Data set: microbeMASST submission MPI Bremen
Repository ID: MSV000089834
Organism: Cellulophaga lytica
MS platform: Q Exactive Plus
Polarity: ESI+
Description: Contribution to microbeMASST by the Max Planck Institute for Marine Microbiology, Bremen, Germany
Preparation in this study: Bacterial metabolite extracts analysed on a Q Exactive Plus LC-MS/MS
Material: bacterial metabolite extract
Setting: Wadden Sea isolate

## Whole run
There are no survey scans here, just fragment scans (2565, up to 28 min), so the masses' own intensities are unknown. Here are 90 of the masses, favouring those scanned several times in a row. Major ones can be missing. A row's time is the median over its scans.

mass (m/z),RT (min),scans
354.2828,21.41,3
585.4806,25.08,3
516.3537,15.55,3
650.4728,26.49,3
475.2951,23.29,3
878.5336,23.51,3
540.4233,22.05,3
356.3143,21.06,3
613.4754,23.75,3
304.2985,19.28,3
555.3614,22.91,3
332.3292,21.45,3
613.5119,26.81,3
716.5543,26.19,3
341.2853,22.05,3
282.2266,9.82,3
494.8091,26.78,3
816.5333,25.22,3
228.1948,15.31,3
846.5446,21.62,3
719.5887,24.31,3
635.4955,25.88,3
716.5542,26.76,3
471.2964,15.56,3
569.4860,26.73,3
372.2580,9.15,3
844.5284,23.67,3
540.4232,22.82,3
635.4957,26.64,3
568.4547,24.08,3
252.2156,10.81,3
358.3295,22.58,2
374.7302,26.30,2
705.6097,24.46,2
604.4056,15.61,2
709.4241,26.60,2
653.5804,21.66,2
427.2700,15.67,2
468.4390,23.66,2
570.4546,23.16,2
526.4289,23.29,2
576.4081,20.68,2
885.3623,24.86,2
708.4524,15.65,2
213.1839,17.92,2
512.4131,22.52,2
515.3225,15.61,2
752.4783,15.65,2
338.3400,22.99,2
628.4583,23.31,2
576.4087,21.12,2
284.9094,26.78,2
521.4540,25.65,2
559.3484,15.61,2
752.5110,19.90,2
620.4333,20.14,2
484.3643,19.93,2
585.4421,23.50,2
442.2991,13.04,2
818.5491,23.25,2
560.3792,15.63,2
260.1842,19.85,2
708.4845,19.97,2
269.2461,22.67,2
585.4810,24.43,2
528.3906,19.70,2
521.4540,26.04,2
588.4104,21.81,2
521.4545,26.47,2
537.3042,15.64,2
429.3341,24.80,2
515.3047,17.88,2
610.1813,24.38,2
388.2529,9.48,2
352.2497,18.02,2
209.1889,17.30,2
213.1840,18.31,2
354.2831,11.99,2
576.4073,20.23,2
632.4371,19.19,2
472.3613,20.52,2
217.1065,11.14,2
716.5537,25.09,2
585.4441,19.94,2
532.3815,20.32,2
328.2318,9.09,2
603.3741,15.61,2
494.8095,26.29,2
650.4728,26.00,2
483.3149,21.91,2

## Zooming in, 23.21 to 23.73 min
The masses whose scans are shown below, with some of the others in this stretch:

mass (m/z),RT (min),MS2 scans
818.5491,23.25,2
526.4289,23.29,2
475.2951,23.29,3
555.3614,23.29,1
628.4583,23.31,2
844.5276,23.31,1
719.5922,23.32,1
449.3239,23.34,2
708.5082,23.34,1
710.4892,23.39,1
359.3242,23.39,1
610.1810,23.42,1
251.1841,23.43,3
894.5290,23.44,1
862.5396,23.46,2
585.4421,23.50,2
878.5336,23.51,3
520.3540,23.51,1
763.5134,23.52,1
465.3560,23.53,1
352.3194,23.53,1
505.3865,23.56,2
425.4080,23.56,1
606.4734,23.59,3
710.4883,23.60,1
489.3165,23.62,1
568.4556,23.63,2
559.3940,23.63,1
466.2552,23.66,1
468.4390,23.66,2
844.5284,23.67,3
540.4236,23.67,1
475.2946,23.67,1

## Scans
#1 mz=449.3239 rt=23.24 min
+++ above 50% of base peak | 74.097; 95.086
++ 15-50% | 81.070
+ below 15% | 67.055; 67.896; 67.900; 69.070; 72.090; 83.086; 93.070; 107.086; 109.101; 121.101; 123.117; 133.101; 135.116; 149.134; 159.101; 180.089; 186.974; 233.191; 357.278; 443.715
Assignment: Best ion formula, uncertain: C27H45O5+.
Peak formulas, by exact mass:
- 67.055 = C5H7+
- 69.070 = C5H9+
- 81.070 = C6H9+
- 95.086 = C7H11+
- 107.086 = C8H11+
- 109.101 = C8H13+
- 123.117 = C9H15+
- 135.116 = C10H15+
- 159.101 = C8H15O3+

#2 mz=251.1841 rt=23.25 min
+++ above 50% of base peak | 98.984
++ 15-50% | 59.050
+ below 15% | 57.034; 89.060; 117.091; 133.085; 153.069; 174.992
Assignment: Composition C12H27O5+; not identified further. Some main peaks are unassigned, so the spectrum may be mixed.

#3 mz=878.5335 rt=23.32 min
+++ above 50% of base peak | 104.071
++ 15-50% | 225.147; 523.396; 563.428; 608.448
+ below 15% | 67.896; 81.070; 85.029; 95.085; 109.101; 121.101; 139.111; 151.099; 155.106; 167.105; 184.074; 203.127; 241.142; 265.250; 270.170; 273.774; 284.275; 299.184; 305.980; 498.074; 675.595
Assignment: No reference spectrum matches. No formula scored well. By mass alone: 155.106 C9H15O2+, 139.111 C9H15O+, 121.101 C9H13+, 104.071 C4H10NO2+.

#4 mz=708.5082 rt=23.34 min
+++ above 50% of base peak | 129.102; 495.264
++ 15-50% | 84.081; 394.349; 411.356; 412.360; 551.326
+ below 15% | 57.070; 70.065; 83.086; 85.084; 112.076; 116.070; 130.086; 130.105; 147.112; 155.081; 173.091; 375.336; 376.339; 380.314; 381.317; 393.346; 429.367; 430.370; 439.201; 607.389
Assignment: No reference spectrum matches. No formula scored well. By mass alone: 147.112 C6H15N2O2+, 129.102 C6H13N2O+, 116.070 C5H10NO2+, 84.081 C5H10N+.

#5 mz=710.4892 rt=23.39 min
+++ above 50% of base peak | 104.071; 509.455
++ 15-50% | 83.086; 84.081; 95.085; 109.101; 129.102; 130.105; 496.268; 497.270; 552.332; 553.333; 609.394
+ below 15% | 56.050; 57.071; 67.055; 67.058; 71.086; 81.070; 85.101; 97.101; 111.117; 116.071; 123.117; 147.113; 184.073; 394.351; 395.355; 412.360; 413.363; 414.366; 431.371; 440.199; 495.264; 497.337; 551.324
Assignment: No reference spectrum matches. No formula scored well. By mass alone: 129.102 C6H13N2O+, 123.117 C9H15+, 109.101 C8H13+, 104.071 C4H10NO2+, 97.101 C7H13+, 95.085 C7H11+, 84.081 C5H10N+, 83.086 C6H11+, 81.070 C6H9+.

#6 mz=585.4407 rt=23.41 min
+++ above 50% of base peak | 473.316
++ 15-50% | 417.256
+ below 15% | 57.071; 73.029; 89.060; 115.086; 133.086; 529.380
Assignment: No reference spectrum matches. Ranked ion formulas (unconfirmed): C37H62O3P+, score 0.13. Neutral losses: C4H8 to 529.380. By mass alone: 89.060 C4H9O2+.

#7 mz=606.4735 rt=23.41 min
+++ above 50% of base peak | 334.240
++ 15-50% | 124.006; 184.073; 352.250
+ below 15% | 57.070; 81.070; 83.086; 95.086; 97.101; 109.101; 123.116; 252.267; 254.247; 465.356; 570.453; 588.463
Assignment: Likely formula C33H67NO6S ([M+H]+, ion C33H68NO6S+).
Chance of each structure for C33H67NO6S [M+H]+:
- CC(C)CCCCCCCCCCCC(O)C(=O)NC(CS(=O)(=O)O)C(O)CCCCCCCCCCCC(C)C (in silico): 0.07
- CCCCCCCCCCCCCCC(O)C(=O)NC(CS(=O)(=O)O)C(O)CCCCCCCCCCCCCC: 0.04
- not listed: 0.89
Peak formulas, by exact mass:
- 81.070 = C6H9+
- 95.086 = C7H11+
- 109.101 = C8H13+
- 124.006 = C2H6NO3S+
- 334.240 = C17H36NO3S+
- 352.250 = C17H38NO4S+
- 570.453 = C33H64NO4S+ (loss of 2 H2O)
- 588.463 = C33H66NO5S+ (loss of H2O)

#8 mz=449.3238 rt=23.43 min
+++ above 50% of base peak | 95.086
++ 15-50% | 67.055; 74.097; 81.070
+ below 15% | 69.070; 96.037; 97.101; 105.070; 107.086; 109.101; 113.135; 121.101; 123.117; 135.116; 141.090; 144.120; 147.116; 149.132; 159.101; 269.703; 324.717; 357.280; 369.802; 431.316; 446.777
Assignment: Best ion formula, uncertain: C27H45O5+.
Peak formulas, by exact mass:
- 67.055 = C5H7+
- 69.070 = C5H9+
- 81.070 = C6H9+
- 95.086 = C7H11+
- 105.070 = C8H9+
- 109.101 = C8H13+
- 121.101 = C9H13+
- 123.117 = C9H15+
- 135.116 = C10H15+
- 141.090 = C8H13O2+
- 159.101 = C8H15O3+

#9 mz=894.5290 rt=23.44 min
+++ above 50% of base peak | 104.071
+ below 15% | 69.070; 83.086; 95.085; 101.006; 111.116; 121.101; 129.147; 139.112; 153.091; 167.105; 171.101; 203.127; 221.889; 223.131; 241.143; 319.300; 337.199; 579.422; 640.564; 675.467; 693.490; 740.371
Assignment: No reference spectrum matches. No formula scored well. By mass alone: 171.101 C9H15O3+, 153.091 C9H13O2+, 104.071 C4H10NO2+.

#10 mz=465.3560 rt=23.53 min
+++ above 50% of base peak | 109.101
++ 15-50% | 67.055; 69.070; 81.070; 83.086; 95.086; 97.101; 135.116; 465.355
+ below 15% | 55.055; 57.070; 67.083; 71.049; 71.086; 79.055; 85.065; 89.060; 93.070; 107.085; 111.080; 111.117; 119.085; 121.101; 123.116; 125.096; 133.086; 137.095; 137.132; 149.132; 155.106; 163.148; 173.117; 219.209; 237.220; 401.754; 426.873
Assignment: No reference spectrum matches. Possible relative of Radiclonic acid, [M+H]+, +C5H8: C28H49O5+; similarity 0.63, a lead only. Ranked ion formulas (unconfirmed): C28H49O5+, score 0.69. Under C28H49O5+: fragments: 237.220 C16H29O+, 173.117 C9H17O3+, 155.106 C9H15O2+, 149.132 C11H17+, 137.132 C10H17+, 135.116 C10H15+, 125.096 C8H13O+, 123.116 C9H15+, 121.101 C9H13+, 109.101 C8H13+, 107.085 C8H11+, 97.101 C7H13+, 95.086 C7H11+, 93.070 C7H9+, 83.086 C6H11+, 81.070 C6H9+, 79.055 C6H7+, 69.070 C5H9+, 67.055 C5H7+, 57.070 C4H9+, 55.055 C4H7+.

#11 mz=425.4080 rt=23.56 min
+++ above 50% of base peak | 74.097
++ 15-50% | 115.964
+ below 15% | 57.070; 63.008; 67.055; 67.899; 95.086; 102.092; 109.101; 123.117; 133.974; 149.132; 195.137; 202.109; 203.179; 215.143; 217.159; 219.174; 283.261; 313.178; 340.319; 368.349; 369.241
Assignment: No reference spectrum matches. Ranked ion formulas (unconfirmed): C26H53N2O2+, score 0.58. If right, neutral C26H52N2O2, [M+H]+. Under C26H53N2O2+: fragments: 123.117 C9H15+, 109.101 C8H13+, 95.086 C7H11+, 74.097 C4H12N+, 57.070 C4H9+.

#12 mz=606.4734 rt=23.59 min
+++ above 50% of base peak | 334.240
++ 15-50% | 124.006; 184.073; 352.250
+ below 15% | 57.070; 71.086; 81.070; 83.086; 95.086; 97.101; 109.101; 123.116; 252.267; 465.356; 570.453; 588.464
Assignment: Likely formula C33H67NO6S ([M+H]+, ion C33H68NO6S+). Likely class: Fatty Acyls.
Chance of each structure for C33H67NO6S [M+H]+:
- CC(C)CCCCCCCCCCCC(O)C(=O)NC(CS(=O)(=O)O)C(O)CCCCCCCCCCCC(C)C (in silico): 0.07
- CCCCCCCCCCCCCCC(O)C(=O)NC(CS(=O)(=O)O)C(O)CCCCCCCCCCCCCC: 0.04
- not listed: 0.89
Peak formulas, by exact mass:
- 95.086 = C7H11+
- 109.101 = C8H13+
- 124.006 = C2H6NO3S+
- 334.240 = C17H36NO3S+
- 352.250 = C17H38NO4S+
- 570.453 = C33H64NO4S+ (loss of 2 H2O)
- 588.464 = C33H66NO5S+ (loss of H2O)

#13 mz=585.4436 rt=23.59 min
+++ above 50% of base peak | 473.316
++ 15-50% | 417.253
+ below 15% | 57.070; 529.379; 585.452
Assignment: Best ion formula, uncertain: C32H61N2O7+. A better scan would help confirm this. Some main peaks are unassigned, so the spectrum may be mixed.

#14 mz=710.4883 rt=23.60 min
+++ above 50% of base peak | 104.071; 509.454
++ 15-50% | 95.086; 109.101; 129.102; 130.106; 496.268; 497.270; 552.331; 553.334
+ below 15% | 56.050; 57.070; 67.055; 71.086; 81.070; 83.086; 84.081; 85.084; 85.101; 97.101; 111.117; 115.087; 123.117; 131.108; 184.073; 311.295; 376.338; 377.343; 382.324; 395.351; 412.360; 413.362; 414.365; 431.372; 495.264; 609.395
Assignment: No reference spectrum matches. No formula scored well. By mass alone: 129.102 C6H13N2O+, 123.117 C9H15+, 111.117 C8H15+, 109.101 C8H13+, 104.071 C4H10NO2+, 97.101 C7H13+, 95.086 C7H11+, 84.081 C5H10N+, 83.086 C6H11+, 81.070 C6H9+, 71.086 C5H11+.

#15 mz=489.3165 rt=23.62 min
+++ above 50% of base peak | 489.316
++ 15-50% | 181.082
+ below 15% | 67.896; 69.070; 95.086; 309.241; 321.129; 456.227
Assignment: Best ion formula, uncertain: C27H46NaO6+.
Peak formulas, by exact mass:
- 69.070 = C5H9+
- 95.086 = C7H11+
- 181.082 = C8H14NaO3+
- 309.241 = C17H34NaO3+ (loss of C10H12O3)
- 489.316 = C27H46NaO6+ precursor

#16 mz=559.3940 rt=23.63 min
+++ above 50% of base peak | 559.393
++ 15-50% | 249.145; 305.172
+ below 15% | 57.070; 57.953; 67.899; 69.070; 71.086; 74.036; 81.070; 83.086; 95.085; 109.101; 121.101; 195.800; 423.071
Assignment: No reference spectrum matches. Ranked ion formulas (unconfirmed): C32H56NaO6+, score 0.18. By mass alone: 121.101 C9H13+, 109.101 C8H13+, 95.085 C7H11+, 83.086 C6H11+, 81.070 C6H9+, 69.070 C5H9+.

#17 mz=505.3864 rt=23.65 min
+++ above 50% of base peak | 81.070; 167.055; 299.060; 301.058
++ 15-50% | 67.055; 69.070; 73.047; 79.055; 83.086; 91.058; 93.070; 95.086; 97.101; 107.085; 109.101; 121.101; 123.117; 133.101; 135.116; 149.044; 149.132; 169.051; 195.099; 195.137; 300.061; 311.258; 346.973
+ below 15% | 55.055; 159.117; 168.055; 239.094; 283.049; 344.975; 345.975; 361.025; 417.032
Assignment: Best ion formula, uncertain: C31H53O5+.
Peak formulas, by exact mass:
- 55.055 = C4H7+
- 67.055 = C5H7+
- 69.070 = C5H9+
- 79.055 = C6H7+
- 81.070 = C6H9+
- 83.086 = C6H11+
- 93.070 = C7H9+
- 95.086 = C7H11+
- 97.101 = C7H13+
- 107.085 = C8H11+
- 109.101 = C8H13+
- 121.101 = C9H13+
- 123.117 = C9H15+
- 133.101 = C10H13+
- 135.116 = C10H15+
- 149.044 = C5H9O5+
- 149.132 = C11H17+
- 159.117 = C12H15+
- 195.137 = C12H19O2+
- 311.258 = C19H35O3+ (loss of C12H18O2)

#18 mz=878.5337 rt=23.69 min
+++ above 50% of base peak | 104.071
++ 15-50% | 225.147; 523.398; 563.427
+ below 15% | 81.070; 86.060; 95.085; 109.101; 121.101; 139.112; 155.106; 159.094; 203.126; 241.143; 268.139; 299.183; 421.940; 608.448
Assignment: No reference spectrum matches. No formula scored well. By mass alone: 139.112 C9H15O+, 104.071 C4H10NO2+.

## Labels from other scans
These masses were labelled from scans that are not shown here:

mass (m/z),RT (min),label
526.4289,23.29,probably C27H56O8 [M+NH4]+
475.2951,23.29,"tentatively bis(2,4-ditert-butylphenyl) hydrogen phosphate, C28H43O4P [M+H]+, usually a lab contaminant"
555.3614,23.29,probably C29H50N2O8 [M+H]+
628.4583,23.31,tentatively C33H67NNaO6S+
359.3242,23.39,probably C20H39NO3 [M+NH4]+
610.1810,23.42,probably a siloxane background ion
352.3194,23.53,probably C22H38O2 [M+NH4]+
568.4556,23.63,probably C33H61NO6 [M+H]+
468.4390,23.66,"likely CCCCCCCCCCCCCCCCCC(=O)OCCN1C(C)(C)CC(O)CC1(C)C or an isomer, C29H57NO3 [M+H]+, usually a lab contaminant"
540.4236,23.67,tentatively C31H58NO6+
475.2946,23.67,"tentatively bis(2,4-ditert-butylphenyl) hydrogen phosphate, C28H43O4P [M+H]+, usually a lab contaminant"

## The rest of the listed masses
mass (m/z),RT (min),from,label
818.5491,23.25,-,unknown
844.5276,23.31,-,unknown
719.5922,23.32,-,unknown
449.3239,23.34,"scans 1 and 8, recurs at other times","tentatively C27H45O5+ (perhaps background, or a peak's tail)"
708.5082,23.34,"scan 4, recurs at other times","unknown (perhaps background, or a peak's tail)"
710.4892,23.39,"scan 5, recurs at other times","unknown (perhaps background, or a peak's tail)"
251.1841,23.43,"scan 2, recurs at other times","probably C12H27O5+ (the spectrum may be mixed) (perhaps background, or a peak's tail)"
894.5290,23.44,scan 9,unknown
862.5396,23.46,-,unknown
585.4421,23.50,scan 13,tentatively C32H61N2O7+ (the spectrum may be mixed)
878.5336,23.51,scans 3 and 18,unknown
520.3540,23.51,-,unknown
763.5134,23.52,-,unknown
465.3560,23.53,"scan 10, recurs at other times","unknown (perhaps background, or a peak's tail)"
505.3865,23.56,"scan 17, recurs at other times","tentatively C31H53O5+ (perhaps background, or a peak's tail)"
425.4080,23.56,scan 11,unknown
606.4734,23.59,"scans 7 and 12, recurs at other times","probably C33H67NO6S [M+H]+ (perhaps background, or a peak's tail)"
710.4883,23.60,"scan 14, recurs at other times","unknown (perhaps background, or a peak's tail)"
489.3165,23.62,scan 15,tentatively C27H46NaO6+
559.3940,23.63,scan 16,unknown
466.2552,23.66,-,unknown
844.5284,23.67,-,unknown